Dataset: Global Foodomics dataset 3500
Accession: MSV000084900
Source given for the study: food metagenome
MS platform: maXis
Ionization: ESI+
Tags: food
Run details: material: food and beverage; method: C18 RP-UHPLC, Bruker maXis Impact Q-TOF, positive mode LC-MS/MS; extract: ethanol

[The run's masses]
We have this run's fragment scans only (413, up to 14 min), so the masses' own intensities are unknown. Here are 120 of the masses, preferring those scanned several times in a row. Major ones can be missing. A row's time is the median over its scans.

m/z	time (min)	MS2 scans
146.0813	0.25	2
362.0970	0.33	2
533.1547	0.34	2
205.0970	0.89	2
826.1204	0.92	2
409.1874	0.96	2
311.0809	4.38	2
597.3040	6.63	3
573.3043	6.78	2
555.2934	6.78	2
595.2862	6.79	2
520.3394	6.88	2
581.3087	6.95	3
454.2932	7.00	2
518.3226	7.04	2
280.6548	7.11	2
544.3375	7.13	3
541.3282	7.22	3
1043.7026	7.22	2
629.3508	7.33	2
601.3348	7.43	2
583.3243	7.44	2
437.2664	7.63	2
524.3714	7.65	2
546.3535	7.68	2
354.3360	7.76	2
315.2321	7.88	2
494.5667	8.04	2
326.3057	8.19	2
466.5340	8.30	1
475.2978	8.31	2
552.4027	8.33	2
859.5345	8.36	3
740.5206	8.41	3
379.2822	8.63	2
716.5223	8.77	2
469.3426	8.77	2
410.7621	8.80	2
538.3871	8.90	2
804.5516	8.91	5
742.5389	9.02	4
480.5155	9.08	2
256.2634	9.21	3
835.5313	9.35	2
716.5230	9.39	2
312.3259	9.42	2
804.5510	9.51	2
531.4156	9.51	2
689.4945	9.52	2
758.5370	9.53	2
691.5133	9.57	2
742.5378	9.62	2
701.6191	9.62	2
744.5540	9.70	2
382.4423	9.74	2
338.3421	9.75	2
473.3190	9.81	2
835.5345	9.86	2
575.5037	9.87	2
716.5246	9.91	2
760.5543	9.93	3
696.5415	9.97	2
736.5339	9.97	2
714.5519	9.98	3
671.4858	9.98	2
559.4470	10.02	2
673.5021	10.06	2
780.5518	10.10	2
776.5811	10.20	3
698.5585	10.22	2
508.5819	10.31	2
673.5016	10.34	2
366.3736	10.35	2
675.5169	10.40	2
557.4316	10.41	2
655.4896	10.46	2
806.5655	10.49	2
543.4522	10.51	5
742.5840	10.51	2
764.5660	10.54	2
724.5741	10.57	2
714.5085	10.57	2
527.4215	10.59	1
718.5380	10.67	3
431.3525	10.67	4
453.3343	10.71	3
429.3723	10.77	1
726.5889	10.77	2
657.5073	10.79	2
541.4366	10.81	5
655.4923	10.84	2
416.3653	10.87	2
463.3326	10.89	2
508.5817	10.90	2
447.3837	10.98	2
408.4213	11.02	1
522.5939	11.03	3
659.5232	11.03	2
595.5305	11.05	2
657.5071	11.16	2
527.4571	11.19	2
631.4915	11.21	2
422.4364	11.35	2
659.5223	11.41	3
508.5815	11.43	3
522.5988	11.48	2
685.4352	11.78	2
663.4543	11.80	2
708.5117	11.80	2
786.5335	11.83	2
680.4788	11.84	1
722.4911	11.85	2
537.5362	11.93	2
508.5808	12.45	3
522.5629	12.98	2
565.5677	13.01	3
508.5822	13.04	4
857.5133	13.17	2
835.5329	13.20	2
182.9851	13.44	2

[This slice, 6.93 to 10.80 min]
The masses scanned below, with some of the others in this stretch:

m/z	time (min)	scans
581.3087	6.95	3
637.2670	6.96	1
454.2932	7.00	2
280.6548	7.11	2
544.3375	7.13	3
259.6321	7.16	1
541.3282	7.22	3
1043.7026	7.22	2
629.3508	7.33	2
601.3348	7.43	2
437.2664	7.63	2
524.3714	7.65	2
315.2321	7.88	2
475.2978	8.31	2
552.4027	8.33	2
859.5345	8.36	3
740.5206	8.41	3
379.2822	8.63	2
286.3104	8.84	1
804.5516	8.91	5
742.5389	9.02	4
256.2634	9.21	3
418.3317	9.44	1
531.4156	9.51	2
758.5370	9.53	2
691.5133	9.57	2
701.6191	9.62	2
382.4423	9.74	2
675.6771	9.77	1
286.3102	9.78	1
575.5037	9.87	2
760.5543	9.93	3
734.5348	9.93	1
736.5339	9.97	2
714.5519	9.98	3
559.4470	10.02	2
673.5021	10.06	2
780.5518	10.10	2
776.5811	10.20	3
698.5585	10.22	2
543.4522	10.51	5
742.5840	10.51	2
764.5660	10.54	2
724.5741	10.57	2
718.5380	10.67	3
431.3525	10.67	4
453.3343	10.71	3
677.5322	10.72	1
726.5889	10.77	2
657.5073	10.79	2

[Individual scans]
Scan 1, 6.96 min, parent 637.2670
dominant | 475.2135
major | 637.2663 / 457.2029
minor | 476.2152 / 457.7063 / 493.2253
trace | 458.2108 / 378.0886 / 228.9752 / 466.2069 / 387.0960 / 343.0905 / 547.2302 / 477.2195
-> Losses from the precursor: C6H10O5 to 475.2135, C6H12O6 to 457.2029.

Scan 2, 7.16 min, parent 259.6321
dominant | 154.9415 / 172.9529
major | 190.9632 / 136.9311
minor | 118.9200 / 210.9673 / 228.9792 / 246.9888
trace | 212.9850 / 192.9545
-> Reads as inorganic or metal-containing ion. Estimated probability 0.80.

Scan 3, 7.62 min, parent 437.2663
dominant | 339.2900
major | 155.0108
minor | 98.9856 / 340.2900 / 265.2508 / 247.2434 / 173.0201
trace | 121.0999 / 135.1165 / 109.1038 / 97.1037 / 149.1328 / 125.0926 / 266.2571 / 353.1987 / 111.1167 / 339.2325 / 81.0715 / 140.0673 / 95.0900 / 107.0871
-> Ion C21H42O7P+, likely [M+H]+ of C21H41O7P; structure open. Estimated probability 0.92. Class: Glycerophospholipids. This scan alone may not settle the call.
Peak assignments:
- m/z 339.2900 C21H39O3+
- m/z 155.0108 C3H8O5P+
- m/z 149.1328 C11H17+
- m/z 135.1165 C10H15+
- m/z 111.1167 C8H15+
Ranked candidates for C21H41O7P [M+H]+:
- CCCCCCC=CCCCCCCCC(=O)OCC(O)COP(=O)(O)OCC (in silico) 0.17
- something else 0.83

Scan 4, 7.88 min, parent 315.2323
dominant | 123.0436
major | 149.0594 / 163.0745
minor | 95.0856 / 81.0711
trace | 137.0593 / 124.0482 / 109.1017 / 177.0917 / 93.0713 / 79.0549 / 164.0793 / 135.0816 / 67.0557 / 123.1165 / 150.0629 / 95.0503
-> Tentatively 5-(8,11,14-pentadecatrienyl)resorcinol, C=CCC=CCC=CCCCCCCCc1cc(O)cc(O)c1 or a related isomer (C21H30O2, [M+H]+). Estimated probability 0.57. Class: Phenols.
Peak assignments:
- m/z 177.0917 C11H13O2+
- m/z 149.0594 C9H9O2+
- m/z 137.0593 C8H9O2+
- m/z 123.1165 C9H15+
- m/z 123.0436 C7H7O2+
- m/z 109.1017 C8H13+
- m/z 95.0856 C7H11+
- m/z 79.0549 C6H7+

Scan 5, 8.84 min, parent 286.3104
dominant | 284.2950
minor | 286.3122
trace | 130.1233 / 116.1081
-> Ion formula C18H40NO+; adduct and structure open.

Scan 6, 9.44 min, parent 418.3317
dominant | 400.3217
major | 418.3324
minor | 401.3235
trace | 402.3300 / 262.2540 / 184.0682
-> Ion C26H44NO3+, likely [M+H]+ of C26H43NO3; structure open. Estimated probability 0.82.
Peak assignments:
- m/z 418.3324 C26H44NO3+ precursor
- m/z 400.3217 C26H42NO2+
- m/z 262.2540 C18H32N+

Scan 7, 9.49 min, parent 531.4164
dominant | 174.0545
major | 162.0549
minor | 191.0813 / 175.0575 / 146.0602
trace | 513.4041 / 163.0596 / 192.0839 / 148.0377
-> Ion C32H55N2O4+, likely [M+H]+ of C32H54N2O4; structure open. Estimated probability 0.81. Class: Indoles and derivatives.
Peak assignments:
- m/z 513.4041 C32H53N2O3+
- m/z 191.0813 C10H11N2O2+
- m/z 174.0545 C10H8NO2+
- m/z 162.0549 C9H8NO2+
- m/z 146.0602 C9H8NO+
Ranked candidates for C32H54N2O4 [M+H]+:
- CCCCCCCCCCCCCCCCCCCCCC(=O)NCCC1(O)C(=O)Nc2ccc(O)cc21 (in silico) 0.14
- something else 0.86

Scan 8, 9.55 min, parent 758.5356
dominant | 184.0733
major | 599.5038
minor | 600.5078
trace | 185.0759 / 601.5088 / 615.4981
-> Best ion formula, uncertain: C41H77NO9P+. Estimated probability 0.59. Class: Glycerophospholipids.
Peak assignments:
- m/z 599.5038 C39H67O4+
- m/z 184.0733 C5H15NO4P+

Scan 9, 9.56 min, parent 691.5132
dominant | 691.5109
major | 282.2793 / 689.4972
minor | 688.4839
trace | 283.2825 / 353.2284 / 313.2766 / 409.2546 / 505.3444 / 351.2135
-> Best ion formula, uncertain: C39H72NaO8+. This scan alone may not settle the call.

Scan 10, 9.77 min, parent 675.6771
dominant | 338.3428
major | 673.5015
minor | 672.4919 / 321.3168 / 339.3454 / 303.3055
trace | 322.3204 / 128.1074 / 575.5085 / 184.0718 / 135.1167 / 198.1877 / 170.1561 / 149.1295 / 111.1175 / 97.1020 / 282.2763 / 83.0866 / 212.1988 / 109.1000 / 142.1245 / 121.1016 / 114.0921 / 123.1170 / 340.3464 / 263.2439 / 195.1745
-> Best ion formula, uncertain: C44H87N2O2+. Estimated probability 0.54.
Peak assignments:
- m/z 338.3428 C22H44NO+
- m/z 303.3055 C22H39+
- m/z 149.1295 C6H17N2O2+
- m/z 135.1167 C10H15+
- m/z 128.1074 C7H14NO+
- m/z 111.1175 C8H15+
- m/z 97.1020 C7H13+
- m/z 83.0866 C6H11+

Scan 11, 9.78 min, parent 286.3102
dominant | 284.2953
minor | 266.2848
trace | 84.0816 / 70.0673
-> Best ion formula, uncertain: C18H40NO+.

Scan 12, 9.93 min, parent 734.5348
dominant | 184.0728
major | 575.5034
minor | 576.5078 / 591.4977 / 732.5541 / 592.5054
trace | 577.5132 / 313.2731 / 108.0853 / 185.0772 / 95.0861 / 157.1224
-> A weak lead: PS O-33:1, C39H76NO9P, [M+H]+. Estimated probability 0.56.
Peak assignments:
- m/z 592.5054 C33H71NO5P+
- m/z 591.4977 C37H67O5+
- m/z 575.5034 C37H67O4+
- m/z 313.2731 C19H37O3+
- m/z 184.0728 C5H15NO4P+

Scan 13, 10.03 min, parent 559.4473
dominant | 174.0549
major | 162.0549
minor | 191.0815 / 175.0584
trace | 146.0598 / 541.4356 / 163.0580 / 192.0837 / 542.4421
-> Ion C34H59N2O4+, likely [M+H]+ of C34H58N2O4; structure open. Estimated probability 0.77.
Peak assignments:
- m/z 541.4356 C34H57N2O3+
- m/z 191.0815 C10H11N2O2+
- m/z 174.0549 C10H8NO2+
- m/z 162.0549 C9H8NO2+
- m/z 146.0598 C9H8NO+
Ranked candidates for C34H58N2O4 [M+H]+:
- CCCCCCCCCCCCCCCCCCCCCCCC(=O)NCCC1(O)C(=O)Nc2ccc(O)cc21 (in silico) 0.17
- something else 0.83

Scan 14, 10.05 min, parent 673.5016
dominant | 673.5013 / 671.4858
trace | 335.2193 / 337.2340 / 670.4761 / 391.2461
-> Best ion formula, uncertain: C39H70NaO7+. This scan alone may not settle the call.

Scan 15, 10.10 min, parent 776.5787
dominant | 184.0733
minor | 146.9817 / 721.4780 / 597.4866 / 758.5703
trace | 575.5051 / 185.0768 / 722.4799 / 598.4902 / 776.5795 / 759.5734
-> Best ion formula, uncertain: C42H83NO9P+. Estimated probability 0.62. Class: Glycerophospholipids.
Peak assignments:
- m/z 776.5795 C42H83NO9P+ precursor
- m/z 758.5703 C42H81NO8P+
- m/z 575.5051 C37H67O4+
- m/z 184.0733 C5H15NO4P+

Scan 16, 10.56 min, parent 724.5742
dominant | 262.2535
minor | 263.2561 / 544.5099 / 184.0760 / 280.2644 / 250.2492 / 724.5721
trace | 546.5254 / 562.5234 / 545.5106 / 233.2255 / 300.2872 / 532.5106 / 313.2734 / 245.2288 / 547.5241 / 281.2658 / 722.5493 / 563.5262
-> A weak lead: HexCer 36:3;O2, C42H77NO8, [M+H]+. Estimated probability 0.62.
Peak assignments:
- m/z 724.5721 C42H78NO8+ precursor
- m/z 546.5254 C36H68NO2+
- m/z 544.5099 C36H66NO2+
- m/z 532.5106 C35H66NO2+
- m/z 313.2734 C19H37O3+
- m/z 280.2644 C18H34NO+
- m/z 262.2535 C18H32N+
- m/z 184.0760 C12H10NO+

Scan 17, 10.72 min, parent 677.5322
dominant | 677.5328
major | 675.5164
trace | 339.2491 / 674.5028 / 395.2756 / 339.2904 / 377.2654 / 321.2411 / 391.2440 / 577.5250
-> Reads as inorganic or metal-containing ion. Estimated probability 0.80.

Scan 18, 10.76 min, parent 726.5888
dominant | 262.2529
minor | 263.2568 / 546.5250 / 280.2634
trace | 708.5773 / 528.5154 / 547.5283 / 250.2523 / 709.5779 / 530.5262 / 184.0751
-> A weak lead: HexCer 36:2;O2, C42H79NO8, [M+H]+. Estimated probability 0.64.
Peak assignments:
- m/z 708.5773 C42H78NO7+
- m/z 546.5250 C36H68NO2+
- m/z 528.5154 C36H66NO+
- m/z 280.2634 C18H34NO+
- m/z 262.2529 C18H32N+
- m/z 250.2523 C17H32N+

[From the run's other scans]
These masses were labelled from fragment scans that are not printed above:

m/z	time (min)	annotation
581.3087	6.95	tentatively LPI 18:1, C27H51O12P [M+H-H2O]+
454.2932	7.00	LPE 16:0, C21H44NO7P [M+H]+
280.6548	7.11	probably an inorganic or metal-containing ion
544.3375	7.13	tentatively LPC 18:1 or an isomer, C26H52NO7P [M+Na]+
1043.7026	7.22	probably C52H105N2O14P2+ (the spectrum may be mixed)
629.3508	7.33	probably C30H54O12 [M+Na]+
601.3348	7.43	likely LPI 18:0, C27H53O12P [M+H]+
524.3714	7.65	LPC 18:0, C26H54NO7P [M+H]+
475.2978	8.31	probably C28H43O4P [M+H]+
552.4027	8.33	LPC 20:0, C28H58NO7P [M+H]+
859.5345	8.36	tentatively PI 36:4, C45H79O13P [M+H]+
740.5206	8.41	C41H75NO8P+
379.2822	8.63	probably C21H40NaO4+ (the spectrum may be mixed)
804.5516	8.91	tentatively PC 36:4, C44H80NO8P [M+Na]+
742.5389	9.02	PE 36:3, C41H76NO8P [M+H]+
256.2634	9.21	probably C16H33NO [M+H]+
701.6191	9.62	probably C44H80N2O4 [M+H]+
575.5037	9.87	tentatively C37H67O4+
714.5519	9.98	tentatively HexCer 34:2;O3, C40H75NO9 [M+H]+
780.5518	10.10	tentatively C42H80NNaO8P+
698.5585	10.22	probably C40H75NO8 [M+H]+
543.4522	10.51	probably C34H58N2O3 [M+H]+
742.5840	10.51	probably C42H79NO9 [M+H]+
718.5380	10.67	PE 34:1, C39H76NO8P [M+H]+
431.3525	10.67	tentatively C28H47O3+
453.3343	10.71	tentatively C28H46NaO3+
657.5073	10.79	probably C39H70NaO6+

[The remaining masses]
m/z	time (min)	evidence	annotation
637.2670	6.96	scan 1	no label
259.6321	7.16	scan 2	probably an inorganic or metal-containing ion
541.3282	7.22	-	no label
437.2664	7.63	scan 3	probably C21H41O7P [M+H]+
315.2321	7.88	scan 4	tentatively 5-(8,11,14-pentadecatrienyl)resorcinol or an isomer, C21H30O2 [M+H]+
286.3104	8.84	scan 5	probably C18H40NO+
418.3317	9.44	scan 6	probably C26H43NO3 [M+H]+
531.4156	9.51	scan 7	probably C32H54N2O4 [M+H]+
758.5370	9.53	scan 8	tentatively C41H77NO9P+
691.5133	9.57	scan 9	tentatively C39H72NaO8+
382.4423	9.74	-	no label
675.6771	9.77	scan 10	tentatively C44H87N2O2+
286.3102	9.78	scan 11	tentatively C18H40NO+
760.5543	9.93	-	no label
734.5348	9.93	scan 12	tentatively PS O-33:1, C39H76NO9P [M+H]+
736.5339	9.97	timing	probably [M+Na]+ of the molecule that gives 714.5519 (tentatively HexCer 34:2;O3)
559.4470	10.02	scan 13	probably C34H58N2O4 [M+H]+
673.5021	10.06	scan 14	tentatively C39H70NaO7+
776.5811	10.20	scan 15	tentatively C42H83NO9P+
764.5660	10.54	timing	probably [M+Na]+ of the molecule that gives 742.5840 (C42H79NO9)
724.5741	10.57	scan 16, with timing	tentatively HexCer 36:3;O2, C42H77NO8 [M+H]+, though it may just be [M+H-H2O]+ of the molecule that gives 742.5840 (C42H79NO9)
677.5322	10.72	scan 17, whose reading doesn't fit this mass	no label
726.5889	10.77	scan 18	tentatively HexCer 36:2;O2, C42H79NO8 [M+H]+

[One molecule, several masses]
- At 9.98 min, 2 masses probably come from one molecule, tentatively HexCer 34:2;O3 (C40H75NO9): 714.5519 [M+H]+ and 736.5339 [M+Na]+.
- At 10.51 min, 2 masses probably come from one molecule, C42H79NO9: 742.5840 [M+H]+ and 764.5660 [M+Na]+.